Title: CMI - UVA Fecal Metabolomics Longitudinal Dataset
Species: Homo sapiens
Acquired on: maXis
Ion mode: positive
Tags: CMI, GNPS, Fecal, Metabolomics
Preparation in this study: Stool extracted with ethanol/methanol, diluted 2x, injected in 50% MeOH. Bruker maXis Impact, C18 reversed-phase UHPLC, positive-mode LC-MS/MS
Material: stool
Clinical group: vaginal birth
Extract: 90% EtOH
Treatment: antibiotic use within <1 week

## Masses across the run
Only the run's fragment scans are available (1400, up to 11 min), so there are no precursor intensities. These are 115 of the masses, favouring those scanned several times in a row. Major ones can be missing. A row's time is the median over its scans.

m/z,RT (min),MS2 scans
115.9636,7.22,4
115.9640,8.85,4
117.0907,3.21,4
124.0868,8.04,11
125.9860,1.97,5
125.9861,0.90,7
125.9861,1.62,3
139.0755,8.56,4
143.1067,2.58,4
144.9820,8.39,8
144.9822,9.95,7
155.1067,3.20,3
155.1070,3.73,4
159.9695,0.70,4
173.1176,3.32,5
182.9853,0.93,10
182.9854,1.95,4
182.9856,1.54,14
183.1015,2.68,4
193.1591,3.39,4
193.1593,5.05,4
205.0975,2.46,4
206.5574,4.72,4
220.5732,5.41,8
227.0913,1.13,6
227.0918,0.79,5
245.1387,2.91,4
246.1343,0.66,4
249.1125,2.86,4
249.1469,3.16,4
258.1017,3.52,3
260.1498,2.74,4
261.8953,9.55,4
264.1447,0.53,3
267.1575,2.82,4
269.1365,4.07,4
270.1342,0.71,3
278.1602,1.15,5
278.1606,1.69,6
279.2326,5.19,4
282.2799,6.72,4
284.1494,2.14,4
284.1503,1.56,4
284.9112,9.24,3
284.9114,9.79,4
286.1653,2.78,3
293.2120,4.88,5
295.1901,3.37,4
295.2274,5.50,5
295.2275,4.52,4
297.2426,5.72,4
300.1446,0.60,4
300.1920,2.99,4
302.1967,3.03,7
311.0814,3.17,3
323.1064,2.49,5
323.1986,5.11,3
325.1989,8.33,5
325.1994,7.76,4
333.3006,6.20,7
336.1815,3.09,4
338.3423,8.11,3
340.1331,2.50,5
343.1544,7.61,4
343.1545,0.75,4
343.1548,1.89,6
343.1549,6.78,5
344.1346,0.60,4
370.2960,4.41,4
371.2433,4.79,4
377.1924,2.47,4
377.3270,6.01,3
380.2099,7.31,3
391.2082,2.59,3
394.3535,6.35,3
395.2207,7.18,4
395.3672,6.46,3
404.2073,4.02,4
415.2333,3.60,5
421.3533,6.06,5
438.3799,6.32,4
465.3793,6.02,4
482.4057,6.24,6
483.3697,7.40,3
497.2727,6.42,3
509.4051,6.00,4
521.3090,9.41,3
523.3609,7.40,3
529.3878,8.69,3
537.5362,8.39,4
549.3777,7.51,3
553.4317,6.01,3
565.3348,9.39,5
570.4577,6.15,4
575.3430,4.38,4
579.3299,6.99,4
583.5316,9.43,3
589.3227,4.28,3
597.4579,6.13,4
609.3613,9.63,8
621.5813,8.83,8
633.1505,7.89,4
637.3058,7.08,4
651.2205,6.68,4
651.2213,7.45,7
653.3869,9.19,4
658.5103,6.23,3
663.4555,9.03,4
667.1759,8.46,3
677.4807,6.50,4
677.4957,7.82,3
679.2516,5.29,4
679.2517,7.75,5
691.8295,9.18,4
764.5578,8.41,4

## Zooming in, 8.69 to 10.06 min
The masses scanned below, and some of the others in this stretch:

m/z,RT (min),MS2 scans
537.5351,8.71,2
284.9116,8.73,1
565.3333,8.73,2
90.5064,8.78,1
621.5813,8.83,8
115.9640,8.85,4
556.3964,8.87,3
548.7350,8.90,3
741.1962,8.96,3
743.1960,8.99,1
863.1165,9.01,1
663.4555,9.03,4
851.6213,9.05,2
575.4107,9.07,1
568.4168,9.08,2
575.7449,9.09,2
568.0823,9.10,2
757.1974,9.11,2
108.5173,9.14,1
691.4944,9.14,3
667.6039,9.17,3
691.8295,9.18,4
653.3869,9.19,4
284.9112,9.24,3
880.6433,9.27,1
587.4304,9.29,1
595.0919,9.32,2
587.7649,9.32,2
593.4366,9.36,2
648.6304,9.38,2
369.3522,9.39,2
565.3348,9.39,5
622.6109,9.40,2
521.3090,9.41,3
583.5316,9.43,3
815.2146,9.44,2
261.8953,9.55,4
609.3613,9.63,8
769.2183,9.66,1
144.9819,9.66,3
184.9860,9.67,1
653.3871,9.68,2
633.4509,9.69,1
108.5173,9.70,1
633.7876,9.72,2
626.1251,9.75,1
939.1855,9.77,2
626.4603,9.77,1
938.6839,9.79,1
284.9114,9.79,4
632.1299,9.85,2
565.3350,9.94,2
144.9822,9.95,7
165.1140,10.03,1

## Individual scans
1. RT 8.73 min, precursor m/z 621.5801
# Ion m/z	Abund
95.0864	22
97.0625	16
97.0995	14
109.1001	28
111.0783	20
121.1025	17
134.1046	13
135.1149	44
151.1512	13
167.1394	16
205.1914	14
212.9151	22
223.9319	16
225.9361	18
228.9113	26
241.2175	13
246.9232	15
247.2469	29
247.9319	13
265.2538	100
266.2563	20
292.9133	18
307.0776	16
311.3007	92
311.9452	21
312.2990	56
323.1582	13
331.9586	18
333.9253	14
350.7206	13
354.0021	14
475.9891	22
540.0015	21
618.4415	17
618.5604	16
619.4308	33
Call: Ion formula probably C40H77O4+. This scan alone may not settle the call. Some main peaks are unassigned, so the spectrum may be mixed.

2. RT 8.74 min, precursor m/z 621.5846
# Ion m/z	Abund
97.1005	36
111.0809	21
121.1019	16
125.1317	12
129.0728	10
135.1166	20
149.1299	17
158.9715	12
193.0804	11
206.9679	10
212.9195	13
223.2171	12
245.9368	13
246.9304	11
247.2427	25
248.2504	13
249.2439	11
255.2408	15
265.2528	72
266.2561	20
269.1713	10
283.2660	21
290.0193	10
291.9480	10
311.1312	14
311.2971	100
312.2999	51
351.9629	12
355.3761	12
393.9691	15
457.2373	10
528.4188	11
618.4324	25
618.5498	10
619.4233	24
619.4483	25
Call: Ion formula probably C40H77O4+.

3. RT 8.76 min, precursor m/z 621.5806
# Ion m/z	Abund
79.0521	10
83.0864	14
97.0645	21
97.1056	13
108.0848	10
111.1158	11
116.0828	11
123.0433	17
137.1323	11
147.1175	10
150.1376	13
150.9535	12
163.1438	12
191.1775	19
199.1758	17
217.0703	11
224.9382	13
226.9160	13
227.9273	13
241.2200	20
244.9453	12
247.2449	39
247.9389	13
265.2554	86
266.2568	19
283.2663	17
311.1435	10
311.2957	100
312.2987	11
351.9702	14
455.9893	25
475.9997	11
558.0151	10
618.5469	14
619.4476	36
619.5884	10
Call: Ion formula probably C40H77O4+.

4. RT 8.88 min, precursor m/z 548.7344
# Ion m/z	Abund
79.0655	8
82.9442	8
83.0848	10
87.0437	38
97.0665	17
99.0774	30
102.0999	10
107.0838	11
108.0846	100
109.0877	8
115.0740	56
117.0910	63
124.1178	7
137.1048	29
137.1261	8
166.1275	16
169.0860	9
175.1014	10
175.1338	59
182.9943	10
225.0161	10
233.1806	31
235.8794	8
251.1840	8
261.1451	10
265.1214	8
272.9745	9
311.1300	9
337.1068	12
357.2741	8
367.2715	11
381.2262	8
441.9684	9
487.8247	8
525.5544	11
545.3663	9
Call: Fragments with one fitting formula: 117.0910 C6H13O2+, 87.0437 C4H7O2+, 83.0848 C6H11+.

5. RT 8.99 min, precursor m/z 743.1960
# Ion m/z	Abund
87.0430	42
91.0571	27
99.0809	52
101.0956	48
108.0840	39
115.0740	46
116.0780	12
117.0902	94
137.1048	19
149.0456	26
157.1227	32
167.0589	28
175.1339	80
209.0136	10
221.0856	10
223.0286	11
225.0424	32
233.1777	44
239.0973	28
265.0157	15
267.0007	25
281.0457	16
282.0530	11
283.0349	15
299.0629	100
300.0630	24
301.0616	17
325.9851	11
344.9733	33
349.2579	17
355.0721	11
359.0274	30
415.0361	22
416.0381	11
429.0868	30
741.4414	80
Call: Ion formula probably C36H35N6O8S2+. Confidence 0.51.
Peaks:
  87.0430 C4H7O2+
  91.0571 C4H11S+
  99.0809 C6H11O+
  101.0956 C6H13O+
  117.0902 C6H13O2+
  157.1227 C9H17O2+
  221.0856 C10H13N4S+
  239.0973 C6H15N4O6+

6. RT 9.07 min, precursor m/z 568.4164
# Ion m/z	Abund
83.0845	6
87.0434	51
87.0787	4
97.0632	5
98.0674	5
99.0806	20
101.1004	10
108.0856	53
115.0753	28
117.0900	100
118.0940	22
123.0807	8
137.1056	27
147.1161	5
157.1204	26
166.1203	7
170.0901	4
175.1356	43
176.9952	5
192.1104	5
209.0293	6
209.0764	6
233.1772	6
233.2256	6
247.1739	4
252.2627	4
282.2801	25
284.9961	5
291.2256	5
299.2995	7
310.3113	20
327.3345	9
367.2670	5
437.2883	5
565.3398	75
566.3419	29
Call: Fragments with one fitting formula: 123.0807 C8H11O+, 99.0806 C6H11O+, 87.0434 C4H7O2+, 83.0845 C6H11+.

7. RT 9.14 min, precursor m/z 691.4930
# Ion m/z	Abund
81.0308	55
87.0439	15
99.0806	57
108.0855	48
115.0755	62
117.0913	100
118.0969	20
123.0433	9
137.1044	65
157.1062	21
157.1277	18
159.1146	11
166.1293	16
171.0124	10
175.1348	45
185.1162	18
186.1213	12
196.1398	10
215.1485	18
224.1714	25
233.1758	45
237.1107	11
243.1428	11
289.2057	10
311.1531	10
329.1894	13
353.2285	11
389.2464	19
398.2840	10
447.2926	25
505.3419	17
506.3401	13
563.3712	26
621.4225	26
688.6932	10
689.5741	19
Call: Fragments with one fitting formula: 117.0913 C6H13O2+, 115.0755 C6H11O2+, 99.0806 C6H11O+, 87.0439 C4H7O2+.

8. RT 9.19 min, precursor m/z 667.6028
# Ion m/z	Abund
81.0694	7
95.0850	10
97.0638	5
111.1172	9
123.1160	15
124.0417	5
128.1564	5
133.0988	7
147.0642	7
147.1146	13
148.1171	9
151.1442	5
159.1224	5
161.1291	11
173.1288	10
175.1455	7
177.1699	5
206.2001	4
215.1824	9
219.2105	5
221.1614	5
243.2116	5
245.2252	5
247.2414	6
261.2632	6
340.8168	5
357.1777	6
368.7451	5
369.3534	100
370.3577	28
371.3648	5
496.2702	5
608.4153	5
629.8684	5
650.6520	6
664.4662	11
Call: Ion formula probably C45H79O3+.

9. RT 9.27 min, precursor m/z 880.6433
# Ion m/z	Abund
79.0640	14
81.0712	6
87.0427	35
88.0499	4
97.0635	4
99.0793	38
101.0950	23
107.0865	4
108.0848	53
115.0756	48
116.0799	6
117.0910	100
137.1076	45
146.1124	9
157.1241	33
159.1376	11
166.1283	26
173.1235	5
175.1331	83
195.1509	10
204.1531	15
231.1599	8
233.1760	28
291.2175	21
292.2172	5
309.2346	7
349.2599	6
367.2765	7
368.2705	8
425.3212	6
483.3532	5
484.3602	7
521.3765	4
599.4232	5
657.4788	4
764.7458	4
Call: Fragments with one fitting formula: 137.1076 C8H13N2+, 115.0756 C6H11O2+.

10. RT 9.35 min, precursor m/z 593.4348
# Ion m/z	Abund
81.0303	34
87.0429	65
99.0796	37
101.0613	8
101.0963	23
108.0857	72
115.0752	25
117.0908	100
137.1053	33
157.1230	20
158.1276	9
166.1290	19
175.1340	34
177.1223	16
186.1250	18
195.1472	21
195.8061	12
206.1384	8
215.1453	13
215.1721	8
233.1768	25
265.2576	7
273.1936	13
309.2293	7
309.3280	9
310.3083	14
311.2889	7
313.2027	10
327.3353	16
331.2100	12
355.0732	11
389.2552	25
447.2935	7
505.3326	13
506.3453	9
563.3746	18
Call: Fragments with one fitting formula: 101.0963 C6H13O+, 87.0429 C4H7O2+.

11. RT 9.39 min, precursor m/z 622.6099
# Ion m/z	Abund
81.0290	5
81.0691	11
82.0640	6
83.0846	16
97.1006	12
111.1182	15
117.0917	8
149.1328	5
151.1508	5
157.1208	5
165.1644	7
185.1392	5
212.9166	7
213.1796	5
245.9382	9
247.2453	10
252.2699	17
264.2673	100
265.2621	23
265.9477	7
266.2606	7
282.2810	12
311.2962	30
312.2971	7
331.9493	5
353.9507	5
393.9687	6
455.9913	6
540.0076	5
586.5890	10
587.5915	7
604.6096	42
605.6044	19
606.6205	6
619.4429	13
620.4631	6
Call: Ion formula probably C40H80NO3+. This scan alone may not settle the call.

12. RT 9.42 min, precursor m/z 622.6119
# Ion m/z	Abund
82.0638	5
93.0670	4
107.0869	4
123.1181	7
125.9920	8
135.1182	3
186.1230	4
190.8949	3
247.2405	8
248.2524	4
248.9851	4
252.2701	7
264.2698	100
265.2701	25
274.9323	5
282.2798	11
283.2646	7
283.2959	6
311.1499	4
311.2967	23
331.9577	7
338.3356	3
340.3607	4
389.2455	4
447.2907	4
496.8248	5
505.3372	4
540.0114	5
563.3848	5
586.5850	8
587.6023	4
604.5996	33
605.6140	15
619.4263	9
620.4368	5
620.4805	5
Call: Fragments are those of a ceramide. Mass fits Cer 18:1;O2/22:0, C40H79NO3, as [M+H]+.
Peaks:
  247.2405 C18H31+
  282.2798 C18H36NO+
  604.5996 C40H78NO2+ loss of H2O

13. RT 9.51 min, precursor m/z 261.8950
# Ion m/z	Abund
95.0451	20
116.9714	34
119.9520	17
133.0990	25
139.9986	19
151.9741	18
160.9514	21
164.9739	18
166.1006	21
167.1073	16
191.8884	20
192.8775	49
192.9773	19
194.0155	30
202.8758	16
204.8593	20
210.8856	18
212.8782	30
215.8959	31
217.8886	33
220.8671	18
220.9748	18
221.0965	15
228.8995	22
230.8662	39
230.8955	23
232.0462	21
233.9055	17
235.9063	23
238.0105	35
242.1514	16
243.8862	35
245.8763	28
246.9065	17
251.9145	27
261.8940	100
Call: Ion formula probably C4H2BrNNaO6+. This scan alone may not settle the call.

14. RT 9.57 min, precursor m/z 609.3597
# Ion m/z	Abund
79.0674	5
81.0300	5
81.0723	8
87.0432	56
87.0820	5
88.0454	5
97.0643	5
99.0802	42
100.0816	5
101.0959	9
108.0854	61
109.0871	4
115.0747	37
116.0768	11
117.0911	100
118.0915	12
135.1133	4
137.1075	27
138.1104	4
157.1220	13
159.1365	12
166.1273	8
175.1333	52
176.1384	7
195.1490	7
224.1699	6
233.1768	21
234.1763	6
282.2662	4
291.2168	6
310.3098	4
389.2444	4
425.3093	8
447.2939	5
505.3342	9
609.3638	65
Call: Fragments with one fitting formula: 137.1075 C8H13N2+, 117.0911 C6H13O2+, 87.0432 C4H7O2+.

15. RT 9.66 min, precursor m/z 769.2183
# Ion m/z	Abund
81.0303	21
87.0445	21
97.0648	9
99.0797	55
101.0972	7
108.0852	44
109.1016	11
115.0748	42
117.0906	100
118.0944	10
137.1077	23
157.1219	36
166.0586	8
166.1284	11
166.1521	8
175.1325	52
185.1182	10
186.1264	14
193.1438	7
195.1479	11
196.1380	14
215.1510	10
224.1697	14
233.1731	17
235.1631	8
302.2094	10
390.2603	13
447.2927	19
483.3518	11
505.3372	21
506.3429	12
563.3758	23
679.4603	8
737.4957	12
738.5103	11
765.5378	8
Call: Fragments with one fitting formula: 137.1077 C8H13N2+, 109.1016 C8H13+, 87.0445 C4H7O2+.

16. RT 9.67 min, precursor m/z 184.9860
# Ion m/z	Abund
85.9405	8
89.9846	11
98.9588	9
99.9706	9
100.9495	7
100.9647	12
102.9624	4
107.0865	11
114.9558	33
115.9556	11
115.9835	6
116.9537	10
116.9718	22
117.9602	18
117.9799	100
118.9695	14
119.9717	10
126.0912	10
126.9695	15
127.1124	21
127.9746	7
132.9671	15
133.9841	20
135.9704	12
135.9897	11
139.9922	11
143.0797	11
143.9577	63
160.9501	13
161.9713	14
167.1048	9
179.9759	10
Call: Likely inorganic or metal-containing ion. This scan alone may not settle the call. Confidence 0.78.

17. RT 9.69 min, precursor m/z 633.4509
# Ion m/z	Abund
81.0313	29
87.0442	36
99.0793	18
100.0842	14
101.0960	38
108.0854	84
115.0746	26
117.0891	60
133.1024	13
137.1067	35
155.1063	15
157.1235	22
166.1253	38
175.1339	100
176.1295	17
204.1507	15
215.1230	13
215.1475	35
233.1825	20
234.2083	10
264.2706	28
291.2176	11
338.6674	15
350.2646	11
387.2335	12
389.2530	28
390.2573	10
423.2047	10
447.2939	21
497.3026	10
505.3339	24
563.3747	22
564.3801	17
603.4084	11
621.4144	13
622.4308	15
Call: Fragments with one fitting formula: 137.1067 C8H13N2+, 87.0442 C4H7O2+.

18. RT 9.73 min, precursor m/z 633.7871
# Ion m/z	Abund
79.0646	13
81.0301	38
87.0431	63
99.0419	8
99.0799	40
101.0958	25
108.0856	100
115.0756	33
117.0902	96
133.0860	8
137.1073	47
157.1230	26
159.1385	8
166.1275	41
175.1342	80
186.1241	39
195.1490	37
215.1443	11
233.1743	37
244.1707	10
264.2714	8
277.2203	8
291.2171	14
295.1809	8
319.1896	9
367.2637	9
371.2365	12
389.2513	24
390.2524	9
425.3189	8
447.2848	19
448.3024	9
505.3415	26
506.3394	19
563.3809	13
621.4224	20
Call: Fragments with one fitting formula: 159.1385 C9H19O2+, 137.1073 C8H13N2+, 133.0860 C6H13O3+, 115.0756 C6H11O2+, 87.0431 C4H7O2+.

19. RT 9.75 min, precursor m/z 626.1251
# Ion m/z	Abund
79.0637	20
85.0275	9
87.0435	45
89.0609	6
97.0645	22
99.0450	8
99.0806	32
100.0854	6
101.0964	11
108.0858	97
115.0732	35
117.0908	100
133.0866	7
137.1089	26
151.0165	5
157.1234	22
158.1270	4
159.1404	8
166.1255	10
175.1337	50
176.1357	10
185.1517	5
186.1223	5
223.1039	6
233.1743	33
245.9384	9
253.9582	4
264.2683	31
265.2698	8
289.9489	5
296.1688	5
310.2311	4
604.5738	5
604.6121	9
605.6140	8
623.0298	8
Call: Fragments with one fitting formula: 133.0866 C6H13O3+, 101.0964 C6H13O+, 99.0806 C6H11O+, 87.0435 C4H7O2+, 85.0275 C4H5O2+.

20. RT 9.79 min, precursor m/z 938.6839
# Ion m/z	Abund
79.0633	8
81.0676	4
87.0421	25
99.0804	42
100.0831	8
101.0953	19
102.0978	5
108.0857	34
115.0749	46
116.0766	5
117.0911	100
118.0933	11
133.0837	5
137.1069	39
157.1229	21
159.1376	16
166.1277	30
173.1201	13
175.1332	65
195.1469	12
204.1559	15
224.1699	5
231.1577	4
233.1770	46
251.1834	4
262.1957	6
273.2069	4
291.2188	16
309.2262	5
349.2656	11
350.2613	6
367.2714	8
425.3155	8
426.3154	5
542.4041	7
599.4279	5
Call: Fragments with one fitting formula: 157.1229 C9H17O2+, 137.1069 C8H13N2+, 117.0911 C6H13O2+.

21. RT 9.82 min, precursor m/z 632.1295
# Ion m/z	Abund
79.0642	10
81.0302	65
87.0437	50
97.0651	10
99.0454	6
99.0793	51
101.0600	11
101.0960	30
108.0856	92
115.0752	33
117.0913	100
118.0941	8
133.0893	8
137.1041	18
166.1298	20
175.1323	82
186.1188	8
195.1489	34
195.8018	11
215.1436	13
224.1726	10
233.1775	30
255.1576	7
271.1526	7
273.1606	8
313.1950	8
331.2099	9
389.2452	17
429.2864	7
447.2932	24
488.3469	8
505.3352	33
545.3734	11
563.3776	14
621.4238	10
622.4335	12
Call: Fragments with one fitting formula: 117.0913 C6H13O2+, 101.0600 C5H9O2+, 97.0651 C6H9O+, 87.0437 C4H7O2+.

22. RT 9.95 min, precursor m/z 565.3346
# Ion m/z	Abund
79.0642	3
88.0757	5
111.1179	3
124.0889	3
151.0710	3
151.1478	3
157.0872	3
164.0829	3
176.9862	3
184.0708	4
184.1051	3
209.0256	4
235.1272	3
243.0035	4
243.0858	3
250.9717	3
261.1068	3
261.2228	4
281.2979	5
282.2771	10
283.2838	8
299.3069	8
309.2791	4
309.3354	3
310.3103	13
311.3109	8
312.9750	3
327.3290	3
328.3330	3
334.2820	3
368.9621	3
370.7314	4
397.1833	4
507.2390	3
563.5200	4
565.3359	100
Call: Fragments with one fitting formula: 151.1478 C11H19+, 88.0757 C4H10NO+.

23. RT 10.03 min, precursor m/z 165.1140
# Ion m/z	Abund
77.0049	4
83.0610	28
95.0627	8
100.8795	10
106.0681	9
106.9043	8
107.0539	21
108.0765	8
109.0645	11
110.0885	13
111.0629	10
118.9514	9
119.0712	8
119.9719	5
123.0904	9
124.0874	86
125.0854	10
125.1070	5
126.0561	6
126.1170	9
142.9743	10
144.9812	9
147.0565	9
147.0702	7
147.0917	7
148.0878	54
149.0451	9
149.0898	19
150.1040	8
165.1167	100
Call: Losses from the precursor: NH3 to 148.0878. Fragments with one fitting formula: 83.0610 C4H7N2+.

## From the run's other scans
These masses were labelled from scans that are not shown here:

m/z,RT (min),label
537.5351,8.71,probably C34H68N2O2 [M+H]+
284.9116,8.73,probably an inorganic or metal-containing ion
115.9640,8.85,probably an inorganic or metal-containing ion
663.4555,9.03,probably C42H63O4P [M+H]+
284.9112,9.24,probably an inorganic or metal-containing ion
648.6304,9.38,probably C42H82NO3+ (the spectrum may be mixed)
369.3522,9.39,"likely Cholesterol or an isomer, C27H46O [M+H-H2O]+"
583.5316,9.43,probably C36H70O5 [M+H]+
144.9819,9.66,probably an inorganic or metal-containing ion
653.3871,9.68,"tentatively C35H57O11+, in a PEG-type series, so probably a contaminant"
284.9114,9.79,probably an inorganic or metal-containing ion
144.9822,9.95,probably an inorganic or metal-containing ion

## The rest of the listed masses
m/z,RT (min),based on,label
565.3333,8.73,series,"probably a PEG-type polymer or detergent, one of a series with steps of C2H4O"
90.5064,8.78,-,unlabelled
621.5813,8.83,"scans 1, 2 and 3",tentatively C40H77O4+ (the spectrum may be mixed)
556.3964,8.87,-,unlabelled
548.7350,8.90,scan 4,unlabelled
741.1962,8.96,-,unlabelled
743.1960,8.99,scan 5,tentatively C36H35N6O8S2+
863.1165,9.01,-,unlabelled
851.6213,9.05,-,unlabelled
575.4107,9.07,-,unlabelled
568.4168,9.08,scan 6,unlabelled
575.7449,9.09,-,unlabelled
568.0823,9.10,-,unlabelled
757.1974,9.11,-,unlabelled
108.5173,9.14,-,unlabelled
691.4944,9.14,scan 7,unlabelled
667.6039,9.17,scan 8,tentatively C45H79O3+
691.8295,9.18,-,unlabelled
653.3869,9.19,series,"probably a PEG-type polymer or detergent, one of a series with steps of C2H4O"
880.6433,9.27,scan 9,unlabelled
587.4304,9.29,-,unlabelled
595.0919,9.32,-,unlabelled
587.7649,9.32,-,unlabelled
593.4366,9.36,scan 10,unlabelled
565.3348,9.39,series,"probably a PEG-type polymer or detergent, one of a series with steps of C2H4O"
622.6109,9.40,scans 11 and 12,"Cer 18:1;O2/22:0, C40H79NO3 [M+H]+"
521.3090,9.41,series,"probably a PEG-type polymer or detergent, one of a series with steps of C2H4O"
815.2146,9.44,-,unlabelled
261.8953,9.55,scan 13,tentatively C4H2BrNNaO6+
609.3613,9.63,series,"probably a PEG-type polymer or detergent, one of a series with steps of C2H4O"
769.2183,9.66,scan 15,unlabelled
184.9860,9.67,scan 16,probably an inorganic or metal-containing ion
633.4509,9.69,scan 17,unlabelled
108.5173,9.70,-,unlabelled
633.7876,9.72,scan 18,unlabelled
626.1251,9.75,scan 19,unlabelled
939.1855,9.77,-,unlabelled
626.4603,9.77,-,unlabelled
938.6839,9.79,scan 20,unlabelled
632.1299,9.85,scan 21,unlabelled
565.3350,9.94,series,"probably a PEG-type polymer or detergent, one of a series with steps of C2H4O"
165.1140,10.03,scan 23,unlabelled